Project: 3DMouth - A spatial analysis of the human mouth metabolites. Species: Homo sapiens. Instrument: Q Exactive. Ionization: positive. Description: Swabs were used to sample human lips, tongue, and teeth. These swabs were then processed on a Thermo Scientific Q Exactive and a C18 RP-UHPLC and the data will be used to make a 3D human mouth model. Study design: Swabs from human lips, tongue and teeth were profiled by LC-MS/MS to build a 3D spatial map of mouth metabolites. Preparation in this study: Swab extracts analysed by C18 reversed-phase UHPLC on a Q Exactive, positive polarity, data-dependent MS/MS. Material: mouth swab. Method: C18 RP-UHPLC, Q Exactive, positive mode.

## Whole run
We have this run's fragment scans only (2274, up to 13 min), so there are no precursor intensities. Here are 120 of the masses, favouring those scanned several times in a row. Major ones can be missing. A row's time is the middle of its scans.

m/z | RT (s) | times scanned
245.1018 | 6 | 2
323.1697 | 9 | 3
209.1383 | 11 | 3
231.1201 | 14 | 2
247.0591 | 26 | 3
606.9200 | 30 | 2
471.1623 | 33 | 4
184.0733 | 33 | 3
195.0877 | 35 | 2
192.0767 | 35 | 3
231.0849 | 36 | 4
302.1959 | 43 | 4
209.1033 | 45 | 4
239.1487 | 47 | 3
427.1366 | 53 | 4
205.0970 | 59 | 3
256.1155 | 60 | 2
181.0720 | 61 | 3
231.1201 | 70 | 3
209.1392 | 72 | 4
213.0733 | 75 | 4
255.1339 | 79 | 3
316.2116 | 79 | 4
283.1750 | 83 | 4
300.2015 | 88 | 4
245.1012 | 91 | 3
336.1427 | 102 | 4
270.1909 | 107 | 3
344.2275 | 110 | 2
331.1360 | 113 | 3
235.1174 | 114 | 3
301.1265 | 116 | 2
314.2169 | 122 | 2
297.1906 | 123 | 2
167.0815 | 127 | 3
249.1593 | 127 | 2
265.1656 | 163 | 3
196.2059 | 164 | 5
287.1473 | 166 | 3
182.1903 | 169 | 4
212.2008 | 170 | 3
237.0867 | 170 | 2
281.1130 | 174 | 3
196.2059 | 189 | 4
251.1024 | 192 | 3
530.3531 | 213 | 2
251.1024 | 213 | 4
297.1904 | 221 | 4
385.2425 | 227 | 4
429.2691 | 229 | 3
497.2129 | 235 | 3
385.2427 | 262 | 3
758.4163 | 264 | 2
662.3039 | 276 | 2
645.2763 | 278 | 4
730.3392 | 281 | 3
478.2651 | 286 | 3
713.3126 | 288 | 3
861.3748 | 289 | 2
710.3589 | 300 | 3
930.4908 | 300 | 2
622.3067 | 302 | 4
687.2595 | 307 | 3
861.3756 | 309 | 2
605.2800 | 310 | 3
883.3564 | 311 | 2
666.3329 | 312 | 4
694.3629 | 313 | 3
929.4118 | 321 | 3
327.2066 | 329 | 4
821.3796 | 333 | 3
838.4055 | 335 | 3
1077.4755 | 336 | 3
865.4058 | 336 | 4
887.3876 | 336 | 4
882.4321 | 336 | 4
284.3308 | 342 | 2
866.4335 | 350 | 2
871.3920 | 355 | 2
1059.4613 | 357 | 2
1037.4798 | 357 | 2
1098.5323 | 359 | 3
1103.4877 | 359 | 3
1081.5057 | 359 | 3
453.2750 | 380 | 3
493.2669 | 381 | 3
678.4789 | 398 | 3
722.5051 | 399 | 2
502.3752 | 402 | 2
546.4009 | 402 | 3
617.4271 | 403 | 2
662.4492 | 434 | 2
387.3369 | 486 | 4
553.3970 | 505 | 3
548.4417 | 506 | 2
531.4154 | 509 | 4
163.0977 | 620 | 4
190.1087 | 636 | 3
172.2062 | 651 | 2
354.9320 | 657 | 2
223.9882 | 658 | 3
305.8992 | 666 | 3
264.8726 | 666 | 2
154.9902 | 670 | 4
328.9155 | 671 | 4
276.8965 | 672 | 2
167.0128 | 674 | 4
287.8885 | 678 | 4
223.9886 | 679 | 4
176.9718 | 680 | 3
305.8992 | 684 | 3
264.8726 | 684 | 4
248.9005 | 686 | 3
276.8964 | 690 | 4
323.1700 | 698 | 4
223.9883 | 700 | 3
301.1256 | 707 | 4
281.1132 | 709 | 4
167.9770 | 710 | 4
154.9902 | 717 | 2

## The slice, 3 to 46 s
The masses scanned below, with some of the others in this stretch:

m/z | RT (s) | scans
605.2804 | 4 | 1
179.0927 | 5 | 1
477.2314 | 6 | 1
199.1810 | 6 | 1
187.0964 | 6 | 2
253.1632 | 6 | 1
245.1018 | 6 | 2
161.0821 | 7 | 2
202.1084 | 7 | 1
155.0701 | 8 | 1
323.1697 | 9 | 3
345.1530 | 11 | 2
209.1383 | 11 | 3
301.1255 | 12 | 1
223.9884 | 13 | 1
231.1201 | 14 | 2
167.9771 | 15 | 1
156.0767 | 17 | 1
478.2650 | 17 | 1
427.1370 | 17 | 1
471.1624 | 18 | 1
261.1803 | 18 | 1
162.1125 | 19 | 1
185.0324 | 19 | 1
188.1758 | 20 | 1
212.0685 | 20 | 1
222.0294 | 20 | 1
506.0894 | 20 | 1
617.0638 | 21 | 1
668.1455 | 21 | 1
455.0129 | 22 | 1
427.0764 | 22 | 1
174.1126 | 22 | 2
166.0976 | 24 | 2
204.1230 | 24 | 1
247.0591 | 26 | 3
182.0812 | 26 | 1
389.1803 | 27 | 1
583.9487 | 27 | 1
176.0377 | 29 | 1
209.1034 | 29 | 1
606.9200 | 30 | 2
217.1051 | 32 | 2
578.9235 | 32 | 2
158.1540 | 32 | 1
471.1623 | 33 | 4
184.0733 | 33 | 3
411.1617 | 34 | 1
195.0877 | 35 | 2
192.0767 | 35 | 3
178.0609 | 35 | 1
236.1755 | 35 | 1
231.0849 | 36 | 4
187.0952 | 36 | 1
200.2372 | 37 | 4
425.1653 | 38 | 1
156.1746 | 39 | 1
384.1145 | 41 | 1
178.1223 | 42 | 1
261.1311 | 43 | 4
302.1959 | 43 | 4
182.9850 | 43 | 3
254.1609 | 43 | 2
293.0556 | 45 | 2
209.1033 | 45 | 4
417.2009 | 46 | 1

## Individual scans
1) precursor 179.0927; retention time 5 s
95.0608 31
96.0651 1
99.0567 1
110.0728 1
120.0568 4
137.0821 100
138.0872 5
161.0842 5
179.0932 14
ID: Composition C8H11N4O+; not identified further.
Peaks: 179.0932 precursor; 137.0821 C6H9N4+; 120.0568 C6H6N3+; 95.0608 C5H7N2+

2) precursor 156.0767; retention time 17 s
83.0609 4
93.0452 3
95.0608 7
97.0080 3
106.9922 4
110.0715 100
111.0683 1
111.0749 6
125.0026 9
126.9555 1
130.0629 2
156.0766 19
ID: [M+H]+ of C6H9N3O2, probably histidine, NC(Cc1c[nH]cn1)C(=O)O. Likely class: Carboxylic acids and derivatives.
Ranked candidates for C6H9N3O2 [M+H]+: histidine, NC(Cc1c[nH]cn1)C(=O)O, p=0.78; other, p=0.22
Peaks: 156.0766 precursor; 110.0715 C5H8N3+ histidine immonium; 95.0608 C5H7N2+

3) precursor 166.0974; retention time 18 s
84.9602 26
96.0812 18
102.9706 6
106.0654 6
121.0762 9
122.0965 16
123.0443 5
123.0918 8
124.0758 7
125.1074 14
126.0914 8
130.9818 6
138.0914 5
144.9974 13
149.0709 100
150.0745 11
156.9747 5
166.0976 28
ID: Likely formula C8H11N3O ([M+H]+, ion C8H12N3O+).
Ranked candidates for C8H11N3O [M+H]+: (3-amino-4-methylphenyl)urea, Cc1ccc(NC(N)=O)cc1N, p=0.17; (5-amino-2-methylphenyl)urea, Cc1ccc(N)cc1NC(N)=O, p=0.03; other, p=0.80
Peaks: 166.0976 precursor; 149.0709 C8H9N2O+; 126.0914 C7H12NO+; 124.0758 C7H10NO+; 123.0918 C7H11N2+; 121.0762 C7H9N2+; 106.0654 C7H8N+; 96.0812 C6H10N+

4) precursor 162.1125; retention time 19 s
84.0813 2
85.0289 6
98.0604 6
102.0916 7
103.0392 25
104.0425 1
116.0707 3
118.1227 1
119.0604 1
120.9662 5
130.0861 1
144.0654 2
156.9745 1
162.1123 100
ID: Composition C7H16NO3+; not identified further.
Peaks: 162.1123 precursor; 116.0707 C5H10NO2+; 103.0392 C4H7O3+; 102.0916 C5H12NO+; 98.0604 C5H8NO+; 85.0289 C4H5O2+; 84.0813 C5H10N+

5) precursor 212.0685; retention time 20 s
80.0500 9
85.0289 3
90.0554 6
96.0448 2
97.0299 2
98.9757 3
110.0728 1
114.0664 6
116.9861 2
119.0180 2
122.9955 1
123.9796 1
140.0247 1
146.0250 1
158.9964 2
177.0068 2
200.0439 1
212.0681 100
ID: Composition C8H15KNO3+; not identified further. Another ion of the same compound would help confirm this.
Peaks: 212.0681 precursor; 123.9796 C3H3KNO2+; 96.0448 C5H6NO+; 90.0554 C3H8NO2+; 85.0289 C4H5O2+; 80.0500 C5H6N+

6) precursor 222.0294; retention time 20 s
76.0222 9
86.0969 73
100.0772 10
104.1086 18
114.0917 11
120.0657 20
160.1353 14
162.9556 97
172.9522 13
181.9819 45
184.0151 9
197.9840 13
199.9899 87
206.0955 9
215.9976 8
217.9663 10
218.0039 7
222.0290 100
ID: Tentative composition C5H14KNO4P+.

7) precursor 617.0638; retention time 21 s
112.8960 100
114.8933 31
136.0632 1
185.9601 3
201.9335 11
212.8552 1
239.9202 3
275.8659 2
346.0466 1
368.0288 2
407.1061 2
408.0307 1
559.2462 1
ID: Reads as inorganic or metal-containing ion.

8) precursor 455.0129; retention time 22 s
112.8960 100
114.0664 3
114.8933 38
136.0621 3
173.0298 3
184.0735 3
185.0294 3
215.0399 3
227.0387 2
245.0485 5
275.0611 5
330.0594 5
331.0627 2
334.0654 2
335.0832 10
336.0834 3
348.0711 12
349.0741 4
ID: Reads as inorganic or metal-containing ion. A better scan would help confirm this.

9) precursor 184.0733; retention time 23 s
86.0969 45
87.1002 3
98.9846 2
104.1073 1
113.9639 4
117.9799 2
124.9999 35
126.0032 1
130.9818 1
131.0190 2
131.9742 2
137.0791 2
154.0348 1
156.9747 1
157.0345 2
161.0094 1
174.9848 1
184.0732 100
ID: Composition C5H15NO4P+; not identified further. Likely class: Organic phosphoric acids and derivatives.
Peaks: 184.0732 precursor; 124.9999 C2H6O4P+; 98.9846 H4O4P+; 86.0969 C5H12N+

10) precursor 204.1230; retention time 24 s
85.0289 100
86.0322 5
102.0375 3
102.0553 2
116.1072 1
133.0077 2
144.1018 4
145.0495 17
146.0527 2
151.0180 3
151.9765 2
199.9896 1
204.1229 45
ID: Composition C9H18NO4+; not identified further.
Peaks: 204.1229 precursor; 145.0495 C6H9O4+; 85.0289 C4H5O2+

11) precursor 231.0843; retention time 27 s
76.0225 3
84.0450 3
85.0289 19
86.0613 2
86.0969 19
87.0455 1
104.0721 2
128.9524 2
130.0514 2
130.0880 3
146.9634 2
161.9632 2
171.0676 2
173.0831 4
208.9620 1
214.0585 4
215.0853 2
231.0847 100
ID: Tentative composition C9H12N4NaO2+. Another ion of the same compound would help confirm this.

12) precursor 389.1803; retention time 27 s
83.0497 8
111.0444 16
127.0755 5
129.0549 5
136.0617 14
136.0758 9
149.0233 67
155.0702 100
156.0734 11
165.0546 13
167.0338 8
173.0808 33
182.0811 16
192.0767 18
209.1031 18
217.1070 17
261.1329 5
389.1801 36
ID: Likely formula C18H28O9 ([M+H]+, ion C18H29O9+). A better scan would help confirm this.
Ranked candidates: 1,4,7,14,17-pentaoxacyclotricosane-8,13,18,23-tetrone, O=C1CCCCC(=O)OCCOC(=O)CCCCC(=O)OCCOCCO1 as [M+H]+, p=0.19; O=C(O)CCCCC(=O)OCCOCCOCCOC(=O)CCCCC(=O)O as [M+H-H2O]+, p=0.04; other, p=0.77
Peaks: 389.1801 precursor; 261.1329 C12H21O6+; 217.1070 C10H17O5+; 209.1031 C8H17O6+; 167.0338 C8H7O4+; 165.0546 C9H9O3+; 149.0233 C8H5O3+; 129.0549 C6H9O3+; 127.0755 C7H11O2+; 111.0444 C6H7O2+; 83.0497 C5H7O+

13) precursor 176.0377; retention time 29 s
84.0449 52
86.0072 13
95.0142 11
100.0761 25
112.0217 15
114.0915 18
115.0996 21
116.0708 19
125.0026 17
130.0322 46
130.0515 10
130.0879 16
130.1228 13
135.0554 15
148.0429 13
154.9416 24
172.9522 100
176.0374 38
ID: Composition C6H10NO3S+; not identified further. A better scan would help confirm this.

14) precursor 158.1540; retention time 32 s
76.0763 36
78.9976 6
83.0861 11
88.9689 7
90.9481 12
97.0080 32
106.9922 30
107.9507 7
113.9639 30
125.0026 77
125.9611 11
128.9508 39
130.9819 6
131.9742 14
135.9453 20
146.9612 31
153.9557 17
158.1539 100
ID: Tentative composition C9H20NO+. A better scan would help confirm this. Much of the strong signal is not assigned to this ion.

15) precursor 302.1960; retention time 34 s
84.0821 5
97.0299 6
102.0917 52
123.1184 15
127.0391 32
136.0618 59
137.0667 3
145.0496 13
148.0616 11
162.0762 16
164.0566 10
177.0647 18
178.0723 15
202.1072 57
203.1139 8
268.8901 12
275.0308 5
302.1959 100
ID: Likely formula C15H27NO5 ([M+H]+, ion C15H28NO5+). A better scan would help confirm this.
Ranked candidates for C15H27NO5 [M+H]+: CC1(C)CC(O)CC(C)(C)N1CCOC(=O)CCC(=O)O, p=0.42; other, p=0.58
Peaks: 302.1959 precursor; 202.1072 C9H16NO4+; 178.0723 C6H12NO5+; 164.0566 C5H10NO5+; 162.0762 C6H12NO4+; 148.0616 C5H10NO4+; 145.0496 C6H9O4+; 136.0618 C4H10NO4+; 127.0391 C6H7O3+; 102.0917 C5H12NO+

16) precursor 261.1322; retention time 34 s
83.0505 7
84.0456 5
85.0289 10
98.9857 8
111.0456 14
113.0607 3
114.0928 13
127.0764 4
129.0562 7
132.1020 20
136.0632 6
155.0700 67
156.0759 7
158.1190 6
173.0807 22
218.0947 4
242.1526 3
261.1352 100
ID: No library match. No confident formula. Low-mass fragments fit 85.0289 C4H5O2+.

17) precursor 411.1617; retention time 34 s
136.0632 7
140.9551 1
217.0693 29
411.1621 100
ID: [M+Na]+ of C18H28O9; best candidate, uncertain: 1,4,7,14,17-pentaoxacyclotricosane-8,13,18,23-tetrone, O=C1CCCCC(=O)OCCOC(=O)CCCCC(=O)OCCOCCO1. Another ion of the same compound would help confirm this.
Peaks: 411.1621 precursor; 217.0693 C7H14NaO6+

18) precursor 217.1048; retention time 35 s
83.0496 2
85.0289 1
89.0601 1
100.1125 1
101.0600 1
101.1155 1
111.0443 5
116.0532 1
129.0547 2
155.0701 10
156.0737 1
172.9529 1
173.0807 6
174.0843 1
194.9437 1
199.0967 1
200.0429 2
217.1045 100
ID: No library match. Ranked ion formulas (unconfirmed): C8H18NaO5+ 0.45. Low-mass fragments fit 89.0601 C4H9O2+.

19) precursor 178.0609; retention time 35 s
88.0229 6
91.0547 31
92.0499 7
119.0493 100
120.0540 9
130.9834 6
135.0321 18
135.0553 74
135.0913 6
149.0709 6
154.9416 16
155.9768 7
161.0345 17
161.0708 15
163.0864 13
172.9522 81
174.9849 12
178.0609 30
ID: Composition C8H8N3O2+; not identified further.

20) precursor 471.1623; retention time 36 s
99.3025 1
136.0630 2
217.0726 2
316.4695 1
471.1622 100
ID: Composition C20H32KO10+; not identified further. Another ion of the same compound would help confirm this.

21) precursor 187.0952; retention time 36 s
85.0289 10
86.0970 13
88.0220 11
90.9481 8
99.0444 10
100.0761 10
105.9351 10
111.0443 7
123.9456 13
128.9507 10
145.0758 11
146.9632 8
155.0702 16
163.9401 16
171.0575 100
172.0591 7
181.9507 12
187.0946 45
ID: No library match. No confident formula. Low-mass fragments fit 99.0444 C5H7O2+, 85.0289 C4H5O2+.

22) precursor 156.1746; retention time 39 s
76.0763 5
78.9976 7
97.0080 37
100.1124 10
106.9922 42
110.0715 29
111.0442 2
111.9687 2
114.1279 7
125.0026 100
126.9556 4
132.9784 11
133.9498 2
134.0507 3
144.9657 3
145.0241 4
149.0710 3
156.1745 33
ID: Composition C10H22N+; not identified further. Much of the strong signal is not assigned to this ion.

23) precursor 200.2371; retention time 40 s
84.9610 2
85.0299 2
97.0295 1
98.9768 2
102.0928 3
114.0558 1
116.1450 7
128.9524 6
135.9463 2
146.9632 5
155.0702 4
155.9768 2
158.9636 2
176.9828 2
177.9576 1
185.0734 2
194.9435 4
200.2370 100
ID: Composition C13H30N+; not identified further.

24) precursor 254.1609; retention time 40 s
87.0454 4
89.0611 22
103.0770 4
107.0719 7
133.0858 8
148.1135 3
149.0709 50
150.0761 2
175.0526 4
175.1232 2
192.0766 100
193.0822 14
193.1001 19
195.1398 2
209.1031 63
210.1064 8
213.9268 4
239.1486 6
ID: Tentative composition C10H24NO6+. This spectrum alone may not be enough to confirm it. Much of the strong signal is not assigned to this ion.

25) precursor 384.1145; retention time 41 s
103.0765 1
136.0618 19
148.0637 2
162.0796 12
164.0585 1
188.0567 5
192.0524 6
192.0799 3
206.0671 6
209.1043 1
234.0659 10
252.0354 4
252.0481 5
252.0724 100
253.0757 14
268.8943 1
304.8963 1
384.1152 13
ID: C14H17N5O8, seen as [M+H]+. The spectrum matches S-N6-succinyladenosine, O=C(O)CC(Nc1ncnc2c1ncn2C1OC(CO)C(O)C1O)C(=O)O (MSI level 2). Stereochemistry is not determined. Compound class: Purine nucleosides.
Peaks: 384.1152 precursor; 192.0524 C7H6N5O2+; 162.0796 C9H10N2O+•

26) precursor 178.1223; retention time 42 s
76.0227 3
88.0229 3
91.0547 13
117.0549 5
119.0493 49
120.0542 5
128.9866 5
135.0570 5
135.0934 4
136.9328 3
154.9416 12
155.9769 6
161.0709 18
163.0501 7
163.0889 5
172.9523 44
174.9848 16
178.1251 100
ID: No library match. No confident formula. Neutral losses: C3H9N to 119.0493. Low-mass fragments fit 91.0547 C7H7+. Possible markers: 91.0547 (benzyl or tropylium).

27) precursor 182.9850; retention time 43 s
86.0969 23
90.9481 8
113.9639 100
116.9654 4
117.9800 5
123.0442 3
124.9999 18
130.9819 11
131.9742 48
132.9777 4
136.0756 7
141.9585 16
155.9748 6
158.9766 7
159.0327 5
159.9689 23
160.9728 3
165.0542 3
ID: Reads as inorganic or metal-containing ion.

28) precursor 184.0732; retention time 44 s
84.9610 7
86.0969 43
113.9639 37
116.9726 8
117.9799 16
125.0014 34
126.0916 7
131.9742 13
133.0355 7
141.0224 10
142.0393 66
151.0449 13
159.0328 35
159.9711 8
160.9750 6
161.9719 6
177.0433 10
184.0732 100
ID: Composition C5H15NO4P+; not identified further.

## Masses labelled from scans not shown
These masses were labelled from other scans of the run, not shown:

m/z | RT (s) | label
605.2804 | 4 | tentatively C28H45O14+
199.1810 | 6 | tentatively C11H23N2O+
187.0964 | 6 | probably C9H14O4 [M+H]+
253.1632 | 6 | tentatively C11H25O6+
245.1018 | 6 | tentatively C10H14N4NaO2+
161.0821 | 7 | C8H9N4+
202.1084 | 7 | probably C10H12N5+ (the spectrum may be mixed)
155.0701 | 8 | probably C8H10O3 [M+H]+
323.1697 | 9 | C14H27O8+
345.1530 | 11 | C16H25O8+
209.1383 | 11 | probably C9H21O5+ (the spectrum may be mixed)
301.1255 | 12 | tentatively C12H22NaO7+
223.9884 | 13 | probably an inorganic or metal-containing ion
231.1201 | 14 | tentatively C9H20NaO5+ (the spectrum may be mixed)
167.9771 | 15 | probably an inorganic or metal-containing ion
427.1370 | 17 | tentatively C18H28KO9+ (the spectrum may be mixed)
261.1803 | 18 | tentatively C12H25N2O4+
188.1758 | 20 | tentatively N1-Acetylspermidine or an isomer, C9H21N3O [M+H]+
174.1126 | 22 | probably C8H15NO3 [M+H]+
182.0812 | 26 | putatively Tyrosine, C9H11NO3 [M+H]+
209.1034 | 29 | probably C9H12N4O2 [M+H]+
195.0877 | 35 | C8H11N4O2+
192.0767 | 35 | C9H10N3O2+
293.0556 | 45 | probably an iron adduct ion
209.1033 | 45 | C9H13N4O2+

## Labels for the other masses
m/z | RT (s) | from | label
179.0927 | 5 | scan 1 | C8H11N4O+
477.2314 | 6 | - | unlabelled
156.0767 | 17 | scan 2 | likely histidine, C6H9N3O2 [M+H]+
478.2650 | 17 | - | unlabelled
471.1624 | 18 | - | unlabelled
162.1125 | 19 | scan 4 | C7H16NO3+
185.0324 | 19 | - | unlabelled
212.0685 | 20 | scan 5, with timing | probably [M+K]+ of the molecule that gives 174.1126 (C8H15NO3)
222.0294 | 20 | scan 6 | tentatively C5H14KNO4P+
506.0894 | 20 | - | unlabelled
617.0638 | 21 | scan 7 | probably an inorganic or metal-containing ion
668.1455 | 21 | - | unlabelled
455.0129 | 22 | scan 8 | probably an inorganic or metal-containing ion
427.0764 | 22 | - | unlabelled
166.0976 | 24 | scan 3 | probably C8H11N3O [M+H]+
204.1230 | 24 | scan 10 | C9H18NO4+
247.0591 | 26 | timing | probably [M+K]+ of the molecule that gives 209.1034 (C9H12N4O2)
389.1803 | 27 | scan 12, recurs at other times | probably C18H28O9 [M+H]+ (perhaps background, or a peak's tail)
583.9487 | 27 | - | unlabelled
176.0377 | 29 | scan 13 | probably C6H10NO3S+
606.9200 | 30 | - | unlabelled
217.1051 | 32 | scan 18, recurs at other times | unlabelled (perhaps background, or a peak's tail)
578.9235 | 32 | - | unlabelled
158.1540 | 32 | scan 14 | tentatively C9H20NO+ (the spectrum may be mixed)
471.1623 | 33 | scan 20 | probably C20H32KO10+
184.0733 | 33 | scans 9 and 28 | C5H15NO4P+
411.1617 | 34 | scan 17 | tentatively 1,4,7,14,17-pentaoxacyclotricosane-8,13,18,23-tetrone, C18H28O9 [M+Na]+, usually a lab contaminant
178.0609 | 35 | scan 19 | probably C8H8N3O2+
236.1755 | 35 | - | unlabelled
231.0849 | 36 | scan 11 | tentatively C9H12N4NaO2+
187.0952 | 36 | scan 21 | unlabelled
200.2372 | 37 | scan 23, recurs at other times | probably C13H30N+ (perhaps background, or a peak's tail)
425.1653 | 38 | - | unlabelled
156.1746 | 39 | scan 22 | probably C10H22N+ (the spectrum may be mixed)
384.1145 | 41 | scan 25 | putatively S-N6-succinyladenosine, C14H17N5O8 [M+H]+
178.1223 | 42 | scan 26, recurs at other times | unlabelled (perhaps background, or a peak's tail)
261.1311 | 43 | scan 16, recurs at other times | unlabelled (perhaps background, or a peak's tail)
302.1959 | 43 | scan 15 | probably C15H27NO5 [M+H]+
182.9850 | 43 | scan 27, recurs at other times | probably an inorganic or metal-containing ion (perhaps background, or a peak's tail)
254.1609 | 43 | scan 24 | tentatively C10H24NO6+ (the spectrum may be mixed)
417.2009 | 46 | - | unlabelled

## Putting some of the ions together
- At 22 s, 2 masses probably come from one molecule, C8H15NO3: 174.1126 [M+H]+ and 212.0685 [M+K]+.
- At 29 s, 2 masses probably come from one molecule, C9H12N4O2: 209.1034 [M+H]+ and 247.0591 [M+K]+.